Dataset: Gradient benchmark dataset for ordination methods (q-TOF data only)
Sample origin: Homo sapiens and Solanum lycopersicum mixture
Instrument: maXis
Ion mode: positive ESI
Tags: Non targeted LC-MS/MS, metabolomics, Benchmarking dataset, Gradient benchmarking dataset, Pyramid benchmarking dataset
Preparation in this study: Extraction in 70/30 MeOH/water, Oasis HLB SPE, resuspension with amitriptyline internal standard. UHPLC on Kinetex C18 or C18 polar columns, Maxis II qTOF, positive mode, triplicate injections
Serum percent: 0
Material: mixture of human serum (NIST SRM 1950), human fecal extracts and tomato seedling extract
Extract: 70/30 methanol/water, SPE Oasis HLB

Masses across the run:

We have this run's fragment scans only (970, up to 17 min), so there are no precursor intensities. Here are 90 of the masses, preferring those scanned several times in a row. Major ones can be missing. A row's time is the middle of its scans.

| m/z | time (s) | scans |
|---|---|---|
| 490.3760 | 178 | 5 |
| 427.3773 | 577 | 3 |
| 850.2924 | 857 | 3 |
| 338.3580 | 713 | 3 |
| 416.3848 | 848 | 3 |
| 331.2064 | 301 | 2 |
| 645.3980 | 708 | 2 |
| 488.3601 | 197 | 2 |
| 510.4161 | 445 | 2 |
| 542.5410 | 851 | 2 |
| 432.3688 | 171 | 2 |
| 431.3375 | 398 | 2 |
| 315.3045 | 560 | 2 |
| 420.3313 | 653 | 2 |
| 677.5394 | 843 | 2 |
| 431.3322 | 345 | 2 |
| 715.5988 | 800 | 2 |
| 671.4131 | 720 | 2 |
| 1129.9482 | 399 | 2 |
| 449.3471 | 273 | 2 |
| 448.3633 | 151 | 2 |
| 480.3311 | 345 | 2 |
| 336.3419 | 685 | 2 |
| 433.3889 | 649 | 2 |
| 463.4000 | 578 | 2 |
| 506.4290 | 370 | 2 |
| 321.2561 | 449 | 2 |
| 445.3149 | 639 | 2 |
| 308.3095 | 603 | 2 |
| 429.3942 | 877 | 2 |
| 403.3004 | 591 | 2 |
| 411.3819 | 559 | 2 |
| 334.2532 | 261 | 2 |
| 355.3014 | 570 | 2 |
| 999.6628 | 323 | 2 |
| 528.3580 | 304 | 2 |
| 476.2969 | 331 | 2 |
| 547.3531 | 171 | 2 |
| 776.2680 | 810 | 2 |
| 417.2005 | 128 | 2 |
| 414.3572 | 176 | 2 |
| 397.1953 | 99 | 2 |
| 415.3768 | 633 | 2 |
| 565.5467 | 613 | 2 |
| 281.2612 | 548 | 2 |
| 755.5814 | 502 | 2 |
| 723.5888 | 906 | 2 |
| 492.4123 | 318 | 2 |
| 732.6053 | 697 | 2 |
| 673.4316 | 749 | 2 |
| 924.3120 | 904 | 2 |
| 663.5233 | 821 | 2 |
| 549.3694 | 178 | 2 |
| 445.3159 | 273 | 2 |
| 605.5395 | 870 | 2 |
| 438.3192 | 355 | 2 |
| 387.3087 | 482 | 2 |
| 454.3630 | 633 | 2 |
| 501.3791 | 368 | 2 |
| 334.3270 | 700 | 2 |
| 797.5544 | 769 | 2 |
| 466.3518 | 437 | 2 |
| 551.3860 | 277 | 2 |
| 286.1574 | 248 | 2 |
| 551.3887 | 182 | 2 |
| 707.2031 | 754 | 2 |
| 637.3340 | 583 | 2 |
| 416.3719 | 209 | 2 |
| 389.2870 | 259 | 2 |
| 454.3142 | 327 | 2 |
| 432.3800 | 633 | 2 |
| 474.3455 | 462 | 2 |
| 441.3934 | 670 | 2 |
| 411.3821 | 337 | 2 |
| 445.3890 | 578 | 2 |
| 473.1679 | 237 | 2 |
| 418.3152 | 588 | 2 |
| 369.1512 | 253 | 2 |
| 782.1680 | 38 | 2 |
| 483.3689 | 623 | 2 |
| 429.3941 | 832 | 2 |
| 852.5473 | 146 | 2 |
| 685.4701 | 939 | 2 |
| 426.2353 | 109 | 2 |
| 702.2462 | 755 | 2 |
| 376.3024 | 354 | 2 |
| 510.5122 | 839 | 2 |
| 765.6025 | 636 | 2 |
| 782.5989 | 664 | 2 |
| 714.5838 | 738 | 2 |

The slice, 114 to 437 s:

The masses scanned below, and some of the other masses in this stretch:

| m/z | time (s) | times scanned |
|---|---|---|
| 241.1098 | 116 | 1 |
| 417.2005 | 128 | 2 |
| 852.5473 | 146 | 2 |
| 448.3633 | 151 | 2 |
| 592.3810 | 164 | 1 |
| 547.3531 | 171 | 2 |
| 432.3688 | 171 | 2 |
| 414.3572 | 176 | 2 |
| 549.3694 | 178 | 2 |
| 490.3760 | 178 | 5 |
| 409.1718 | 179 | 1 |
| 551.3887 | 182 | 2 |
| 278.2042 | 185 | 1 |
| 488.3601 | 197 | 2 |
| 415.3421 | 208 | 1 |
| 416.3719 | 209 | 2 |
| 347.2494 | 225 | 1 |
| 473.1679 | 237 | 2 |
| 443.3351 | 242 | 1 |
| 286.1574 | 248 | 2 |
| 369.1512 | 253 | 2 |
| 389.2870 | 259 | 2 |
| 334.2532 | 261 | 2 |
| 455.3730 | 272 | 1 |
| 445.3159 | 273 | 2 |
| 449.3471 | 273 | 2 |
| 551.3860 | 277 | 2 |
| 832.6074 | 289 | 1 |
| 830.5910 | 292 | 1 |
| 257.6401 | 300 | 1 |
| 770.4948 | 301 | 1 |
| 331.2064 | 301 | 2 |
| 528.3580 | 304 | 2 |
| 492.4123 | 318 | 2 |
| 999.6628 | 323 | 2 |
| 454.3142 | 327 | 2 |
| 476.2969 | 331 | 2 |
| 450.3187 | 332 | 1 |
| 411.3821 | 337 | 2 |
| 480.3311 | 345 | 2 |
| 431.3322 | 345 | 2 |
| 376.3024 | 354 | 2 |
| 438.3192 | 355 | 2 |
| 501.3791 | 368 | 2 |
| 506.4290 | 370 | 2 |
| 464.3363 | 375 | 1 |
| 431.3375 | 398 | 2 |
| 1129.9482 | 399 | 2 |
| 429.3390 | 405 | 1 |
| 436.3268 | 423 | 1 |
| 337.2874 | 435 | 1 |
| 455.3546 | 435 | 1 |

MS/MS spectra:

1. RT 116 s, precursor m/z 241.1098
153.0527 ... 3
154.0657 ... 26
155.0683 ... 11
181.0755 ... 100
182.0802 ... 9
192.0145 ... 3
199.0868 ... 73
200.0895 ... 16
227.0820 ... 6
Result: [M+H]+ of C13H12N4O; best candidate, uncertain: 1-methyl-9H-pyrido[3,4-b]indole-3-carbohydrazide, Cc1nc(C(=O)NN)cc2c1[nH]c1ccccc12. Confidence 0.55.
Candidates for C13H12N4O [M+H]+, with the chance of each: 1-methyl-9H-pyrido[3,4-b]indole-3-carbohydrazide, Cc1nc(C(=O)NN)cc2c1[nH]c1ccccc12 (0.55) | not listed (0.45)
Annotated peaks: 199.0868 = C12H11N2O+ (CH2N2 lost) | 181.0755 = C12H9N2+ (CH4N2O lost) | 154.0657 = C11H8N+ (C2H5N3O lost)

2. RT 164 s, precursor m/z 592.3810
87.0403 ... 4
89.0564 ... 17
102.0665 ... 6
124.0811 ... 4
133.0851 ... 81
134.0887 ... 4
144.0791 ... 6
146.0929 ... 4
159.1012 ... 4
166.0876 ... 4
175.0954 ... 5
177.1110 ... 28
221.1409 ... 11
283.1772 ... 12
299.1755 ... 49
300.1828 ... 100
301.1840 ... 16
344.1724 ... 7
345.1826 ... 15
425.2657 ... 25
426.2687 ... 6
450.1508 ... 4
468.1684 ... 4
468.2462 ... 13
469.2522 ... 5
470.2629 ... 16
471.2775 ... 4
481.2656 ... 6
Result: Best ion formula, uncertain: C33H54NO8+. A better scan would help confirm this. Confidence 0.62.
Annotated peaks: 344.1724 = C16H26NO7+ | 300.1828 = C15H26NO5+ | 175.0954 = C8H15O4+ | 166.0876 = C9H12NO2+ | 144.0791 = C10H10N+

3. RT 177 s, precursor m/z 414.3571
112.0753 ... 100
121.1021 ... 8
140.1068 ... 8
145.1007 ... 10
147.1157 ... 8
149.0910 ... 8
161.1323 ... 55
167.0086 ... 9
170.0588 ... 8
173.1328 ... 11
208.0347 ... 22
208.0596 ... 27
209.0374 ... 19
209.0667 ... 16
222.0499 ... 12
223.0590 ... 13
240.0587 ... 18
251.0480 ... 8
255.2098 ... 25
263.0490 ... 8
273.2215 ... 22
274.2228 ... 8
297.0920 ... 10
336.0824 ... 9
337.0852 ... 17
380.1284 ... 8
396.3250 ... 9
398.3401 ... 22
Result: Best ion formula, uncertain: C24H48NO4+.

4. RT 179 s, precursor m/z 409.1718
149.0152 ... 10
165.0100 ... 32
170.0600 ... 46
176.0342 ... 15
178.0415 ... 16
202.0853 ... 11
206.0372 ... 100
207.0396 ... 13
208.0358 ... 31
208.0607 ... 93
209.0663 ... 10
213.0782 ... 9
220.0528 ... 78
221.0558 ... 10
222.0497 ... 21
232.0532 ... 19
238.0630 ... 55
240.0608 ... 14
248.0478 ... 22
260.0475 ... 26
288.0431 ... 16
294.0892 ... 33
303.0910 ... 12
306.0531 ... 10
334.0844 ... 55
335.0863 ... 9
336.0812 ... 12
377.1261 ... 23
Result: Likely metal adduct ion. Confidence 0.66.

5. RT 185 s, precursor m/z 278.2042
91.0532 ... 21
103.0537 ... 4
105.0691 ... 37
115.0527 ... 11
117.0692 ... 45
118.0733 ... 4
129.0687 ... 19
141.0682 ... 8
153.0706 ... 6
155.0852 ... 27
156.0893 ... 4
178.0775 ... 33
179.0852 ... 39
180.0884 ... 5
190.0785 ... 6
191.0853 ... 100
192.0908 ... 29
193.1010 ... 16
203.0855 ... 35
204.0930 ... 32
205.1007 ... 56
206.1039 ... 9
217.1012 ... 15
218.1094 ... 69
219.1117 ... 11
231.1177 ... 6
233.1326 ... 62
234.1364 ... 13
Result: Probably not a sample metabolite as such: calcium adduct ion, CaC12H32NO3+. Confidence 0.51.

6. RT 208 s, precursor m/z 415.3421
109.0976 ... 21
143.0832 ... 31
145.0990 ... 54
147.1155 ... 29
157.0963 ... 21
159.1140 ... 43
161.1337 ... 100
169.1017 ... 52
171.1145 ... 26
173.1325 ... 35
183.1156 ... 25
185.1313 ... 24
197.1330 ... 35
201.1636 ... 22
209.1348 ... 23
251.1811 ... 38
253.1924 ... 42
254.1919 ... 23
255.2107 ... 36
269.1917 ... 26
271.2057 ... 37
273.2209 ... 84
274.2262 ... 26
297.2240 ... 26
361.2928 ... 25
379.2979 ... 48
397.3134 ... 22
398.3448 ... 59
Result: Best ion formula, uncertain: C27H44NO2+. What was isolated is the M+1 isotope of that ion. Confidence 0.50.

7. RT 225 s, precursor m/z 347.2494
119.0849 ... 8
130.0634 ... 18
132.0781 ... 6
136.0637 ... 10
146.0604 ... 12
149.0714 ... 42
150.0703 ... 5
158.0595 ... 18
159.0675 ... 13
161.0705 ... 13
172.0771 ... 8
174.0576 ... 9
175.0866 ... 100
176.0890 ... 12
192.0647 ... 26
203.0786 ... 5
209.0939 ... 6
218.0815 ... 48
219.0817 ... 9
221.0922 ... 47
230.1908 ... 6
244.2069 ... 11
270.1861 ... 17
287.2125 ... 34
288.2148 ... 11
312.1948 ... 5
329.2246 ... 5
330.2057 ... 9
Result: Probably not a sample metabolite as such: calcium adduct ion, CaC15H37N3O3+. Confidence 0.61.

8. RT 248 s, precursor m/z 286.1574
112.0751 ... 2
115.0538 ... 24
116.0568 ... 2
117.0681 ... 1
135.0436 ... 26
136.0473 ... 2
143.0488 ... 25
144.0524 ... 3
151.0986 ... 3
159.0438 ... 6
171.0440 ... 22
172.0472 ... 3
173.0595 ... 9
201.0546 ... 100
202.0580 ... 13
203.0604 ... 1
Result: Best ion formula, uncertain: C16H20N3O2+. Confidence 0.65.
Annotated peaks: 173.0595 = C11H9O2+ (C5H11N3 lost) | 171.0440 = C11H7O2+ (C5H13N3 lost) | 159.0438 = C10H7O2+ (C6H13N3 lost) | 143.0488 = C10H7O+ (C6H13N3O lost) | 135.0436 = C8H7O2+ (C8H13N3 lost) | 115.0538 = C9H7+ (C7H13N3O2 lost)

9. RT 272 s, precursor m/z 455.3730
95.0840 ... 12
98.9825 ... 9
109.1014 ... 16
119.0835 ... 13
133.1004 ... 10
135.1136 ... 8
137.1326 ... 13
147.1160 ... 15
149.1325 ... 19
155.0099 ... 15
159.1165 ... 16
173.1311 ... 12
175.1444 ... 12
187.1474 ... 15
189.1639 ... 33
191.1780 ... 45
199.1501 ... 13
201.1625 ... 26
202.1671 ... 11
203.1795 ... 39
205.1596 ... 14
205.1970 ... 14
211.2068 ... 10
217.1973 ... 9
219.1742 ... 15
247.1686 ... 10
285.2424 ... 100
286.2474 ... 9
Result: Best ion formula, uncertain: C27H51O5+.
Annotated peaks: 285.2424 = C17H33O3+ (C10H18O2 lost) | 247.1686 = C16H23O2+ | 219.1742 = C15H23O+ | 217.1973 = C16H25+ | 211.2068 = C14H27O+ | 205.1970 = C15H25+ | 205.1596 = C14H21O+ | 203.1795 = C15H23+ | 201.1625 = C15H21+ | 199.1501 = C15H19+ | 191.1780 = C14H23+ | 189.1639 = C14H21+ | 187.1474 = C14H19+ | 173.1311 = C13H17+ | 159.1165 = C12H15+ | 149.1325 = C11H17+ | 147.1160 = C11H15+ | 137.1326 = C10H17+ | 133.1004 = C10H13+ | 119.0835 = C9H11+ | 109.1014 = C8H13+ | 95.0840 = C7H11+

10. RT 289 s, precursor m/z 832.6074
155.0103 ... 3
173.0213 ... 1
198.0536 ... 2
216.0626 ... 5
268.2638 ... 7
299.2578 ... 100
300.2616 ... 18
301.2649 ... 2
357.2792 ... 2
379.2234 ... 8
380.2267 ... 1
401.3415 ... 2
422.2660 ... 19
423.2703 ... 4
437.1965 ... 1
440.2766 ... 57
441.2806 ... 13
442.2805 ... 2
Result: Best ion formula, uncertain: C45H87NO10P+. Confidence 0.55.
Candidates for C45H86NO10P [M+H]+, with the chance of each: CCCCCCCCC=CCCCCCCCCCCCCCC(=O)NC(COP(=O)(O)OCC(O)COC(=O)CCCCCCCCCCCCCC)C(=O)O (0.43) | not listed (0.57)
Annotated peaks: 299.2578 = C18H35O3+ | 268.2638 = C17H34NO+ | 216.0626 = C5H15NO6P+

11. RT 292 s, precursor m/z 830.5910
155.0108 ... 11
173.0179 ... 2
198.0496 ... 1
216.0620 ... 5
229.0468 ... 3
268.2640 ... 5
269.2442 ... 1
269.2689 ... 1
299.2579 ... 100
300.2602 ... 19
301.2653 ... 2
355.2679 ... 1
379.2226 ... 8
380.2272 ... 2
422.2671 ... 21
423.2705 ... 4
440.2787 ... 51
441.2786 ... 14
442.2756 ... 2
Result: Best ion formula, uncertain: C45H85NO10P+. Confidence 0.69.
Annotated peaks: 299.2579 = C18H35O3+ | 268.2640 = C17H34NO+ | 216.0620 = C5H15NO6P+

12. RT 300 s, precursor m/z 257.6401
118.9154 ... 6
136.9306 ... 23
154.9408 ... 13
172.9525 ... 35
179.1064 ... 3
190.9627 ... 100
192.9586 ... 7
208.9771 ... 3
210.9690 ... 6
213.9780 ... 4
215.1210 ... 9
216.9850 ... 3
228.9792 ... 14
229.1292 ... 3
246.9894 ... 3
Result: Likely inorganic or metal-containing ion. Confidence 0.80.

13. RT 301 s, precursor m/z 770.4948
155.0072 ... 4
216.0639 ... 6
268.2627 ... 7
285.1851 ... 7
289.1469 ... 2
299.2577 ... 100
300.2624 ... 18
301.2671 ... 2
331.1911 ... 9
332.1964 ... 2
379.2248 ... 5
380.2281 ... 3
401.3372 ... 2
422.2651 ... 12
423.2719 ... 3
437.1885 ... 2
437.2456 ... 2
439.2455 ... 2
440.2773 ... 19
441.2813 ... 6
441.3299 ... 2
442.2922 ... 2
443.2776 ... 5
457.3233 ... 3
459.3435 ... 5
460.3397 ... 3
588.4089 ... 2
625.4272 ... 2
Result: Best ion formula, uncertain: C41H73NO10P+. Confidence 0.63.
Annotated peaks: 440.2773 = C20H43NO7P+ | 299.2577 = C18H35O3+ | 268.2627 = C17H34NO+

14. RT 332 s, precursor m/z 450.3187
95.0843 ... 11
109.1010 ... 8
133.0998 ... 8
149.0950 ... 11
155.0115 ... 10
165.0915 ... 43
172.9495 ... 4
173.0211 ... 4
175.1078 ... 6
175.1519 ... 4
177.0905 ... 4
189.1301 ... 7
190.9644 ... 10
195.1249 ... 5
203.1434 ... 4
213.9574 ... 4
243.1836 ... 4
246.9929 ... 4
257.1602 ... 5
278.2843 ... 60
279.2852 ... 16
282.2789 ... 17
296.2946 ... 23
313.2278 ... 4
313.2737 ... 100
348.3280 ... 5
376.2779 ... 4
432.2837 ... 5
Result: [M+H]+ of C26H43NO5; best candidate, uncertain: Glycoursodeoxycholic acid, CC(CCC(=O)NCC(=O)O)C1CCC2C3C(O)CC4CC(O)CCC4(C)C3CCC12C. A better scan would help confirm this. Confidence 0.60.
Candidates for C26H43NO5 [M+H]+, with the chance of each: Glycoursodeoxycholic acid, CC(CCC(=O)NCC(=O)O)C1CCC2C3C(O)CC4CC(O)CCC4(C)C3CCC12C (0.60) | not listed (0.40)
Annotated peaks: 348.3280 = C23H42NO+ (C3H2O4 lost) | 313.2737 = C19H37O3+ (C7H7NO2 lost) | 296.2946 = C19H38NO+ (C7H6O4 lost) | 282.2789 = C18H36NO+ (C8H8O4 lost) | 278.2843 = C19H36N+ (C7H8O5 lost) | 177.0905 = C11H13O2+ | 165.0915 = C10H13O2+ | 149.0950 = C10H13O+ | 133.0998 = C10H13+ | 109.1010 = C8H13+ | 95.0843 = C7H11+

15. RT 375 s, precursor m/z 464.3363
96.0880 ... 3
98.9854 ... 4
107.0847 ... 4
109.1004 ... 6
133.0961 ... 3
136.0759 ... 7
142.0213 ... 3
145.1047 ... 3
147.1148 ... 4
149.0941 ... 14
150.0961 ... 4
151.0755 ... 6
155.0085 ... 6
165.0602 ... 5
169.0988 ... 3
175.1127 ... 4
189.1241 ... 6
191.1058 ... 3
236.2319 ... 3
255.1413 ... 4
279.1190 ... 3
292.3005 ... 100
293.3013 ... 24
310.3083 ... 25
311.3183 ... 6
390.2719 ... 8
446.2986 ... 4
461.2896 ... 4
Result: Best ion formula, uncertain: C27H46NO5+. The call may need more than this one scan. Confidence 0.57.
Annotated peaks: 310.3083 = C20H40NO+ (C7H6O4 lost) | 292.3005 = C20H38N+ (C7H8O5 lost) | 151.0755 = C9H11O2+ | 149.0941 = C10H13O+ | 136.0759 = C8H10NO+ | 109.1004 = C8H13+

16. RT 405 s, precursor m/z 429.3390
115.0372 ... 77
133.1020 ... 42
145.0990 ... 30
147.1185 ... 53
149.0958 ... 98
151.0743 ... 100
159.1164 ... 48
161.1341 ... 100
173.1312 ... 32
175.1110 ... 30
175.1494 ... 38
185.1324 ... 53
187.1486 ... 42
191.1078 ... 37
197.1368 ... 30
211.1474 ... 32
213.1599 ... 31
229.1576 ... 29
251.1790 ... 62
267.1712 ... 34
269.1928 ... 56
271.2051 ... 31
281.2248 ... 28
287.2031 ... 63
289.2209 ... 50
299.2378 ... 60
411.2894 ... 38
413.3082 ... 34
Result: Best ion formula, uncertain: C28H45O3+. A better scan would help confirm this. Confidence 0.78.
Annotated peaks: 413.3082 = C27H41O3+ (CH4 lost) | 299.2378 = C21H31O+ (C7H14O2 lost) | 287.2031 = C19H27O2+ (C9H18O lost) | 281.2248 = C21H29+ (C7H16O3 lost) | 271.2051 = C19H27O+ (C9H18O2 lost) | 269.1928 = C19H25O+ (C9H20O2 lost) | 229.1576 = C16H21O+ | 211.1474 = C16H19+ | 191.1078 = C12H15O2+ | 187.1486 = C14H19+ | 185.1324 = C14H17+ | 175.1494 = C13H19+ | 175.1110 = C12H15O+ | 173.1312 = C13H17+ | 161.1341 = C12H17+ | 159.1164 = C12H15+ | 151.0743 = C9H11O2+ | 149.0958 = C10H13O+ | 147.1185 = C11H15+ | 133.1020 = C10H13+ | 115.0372 = C5H7O3+

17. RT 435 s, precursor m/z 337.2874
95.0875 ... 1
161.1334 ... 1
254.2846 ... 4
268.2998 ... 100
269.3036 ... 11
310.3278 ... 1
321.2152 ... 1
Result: Best ion formula, uncertain: C23H38Na+. This ion alone may not settle the call. Some main peaks are unassigned, so the spectrum may be mixed.

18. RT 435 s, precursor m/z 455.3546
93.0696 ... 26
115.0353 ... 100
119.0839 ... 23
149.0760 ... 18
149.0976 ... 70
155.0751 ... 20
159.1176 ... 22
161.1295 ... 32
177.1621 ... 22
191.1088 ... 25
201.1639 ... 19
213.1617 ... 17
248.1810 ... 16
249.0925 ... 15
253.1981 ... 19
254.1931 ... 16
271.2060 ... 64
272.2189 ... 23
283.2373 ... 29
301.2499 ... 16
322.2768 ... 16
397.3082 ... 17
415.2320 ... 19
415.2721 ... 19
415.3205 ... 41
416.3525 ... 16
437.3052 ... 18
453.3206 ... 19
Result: Best ion formula, uncertain: C30H47O3+. A better scan would help confirm this.

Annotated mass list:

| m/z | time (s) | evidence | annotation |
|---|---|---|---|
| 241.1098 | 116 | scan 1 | tentatively 1-methyl-9H-pyrido[3,4-b]indole-3-carbohydrazide, C13H12N4O [M+H]+ |
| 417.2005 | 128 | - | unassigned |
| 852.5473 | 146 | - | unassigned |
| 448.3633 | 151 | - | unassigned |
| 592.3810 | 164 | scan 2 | tentatively C33H54NO8+ |
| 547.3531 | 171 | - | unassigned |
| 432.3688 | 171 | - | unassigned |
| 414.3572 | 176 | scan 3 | tentatively C24H48NO4+ |
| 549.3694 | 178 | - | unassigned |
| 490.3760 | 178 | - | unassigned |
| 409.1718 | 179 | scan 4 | probably a metal adduct ion |
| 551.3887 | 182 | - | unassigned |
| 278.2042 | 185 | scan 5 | probably a calcium adduct ion |
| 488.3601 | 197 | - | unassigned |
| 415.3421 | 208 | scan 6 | perhaps an isotope peak of C27H44NO2+ |
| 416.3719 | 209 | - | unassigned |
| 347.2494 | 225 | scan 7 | probably a calcium adduct ion |
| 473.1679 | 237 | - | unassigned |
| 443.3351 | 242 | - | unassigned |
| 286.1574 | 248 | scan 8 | tentatively C16H20N3O2+ |
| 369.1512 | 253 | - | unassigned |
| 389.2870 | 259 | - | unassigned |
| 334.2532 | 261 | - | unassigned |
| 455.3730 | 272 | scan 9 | tentatively C27H51O5+ |
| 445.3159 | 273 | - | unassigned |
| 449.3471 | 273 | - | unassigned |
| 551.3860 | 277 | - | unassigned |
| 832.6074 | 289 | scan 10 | tentatively C45H87NO10P+ |
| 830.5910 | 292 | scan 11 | tentatively C45H85NO10P+ |
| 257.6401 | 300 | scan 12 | probably an inorganic or metal-containing ion |
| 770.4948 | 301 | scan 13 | tentatively C41H73NO10P+ |
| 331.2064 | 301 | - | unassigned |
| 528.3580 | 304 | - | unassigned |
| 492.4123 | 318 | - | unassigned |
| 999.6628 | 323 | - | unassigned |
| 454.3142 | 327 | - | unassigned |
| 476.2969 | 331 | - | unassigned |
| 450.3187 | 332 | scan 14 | tentatively Glycoursodeoxycholic acid, C26H43NO5 [M+H]+ |
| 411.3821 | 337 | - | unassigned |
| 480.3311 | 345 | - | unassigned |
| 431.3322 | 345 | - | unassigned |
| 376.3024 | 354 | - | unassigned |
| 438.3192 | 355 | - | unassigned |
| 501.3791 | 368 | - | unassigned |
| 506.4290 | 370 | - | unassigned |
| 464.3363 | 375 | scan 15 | tentatively C27H46NO5+ |
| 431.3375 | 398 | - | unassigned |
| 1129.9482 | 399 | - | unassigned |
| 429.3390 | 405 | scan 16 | tentatively C28H45O3+ |
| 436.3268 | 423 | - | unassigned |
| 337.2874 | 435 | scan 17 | tentatively C23H38Na+ (the spectrum may be mixed) |
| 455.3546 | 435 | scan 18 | tentatively C30H47O3+ |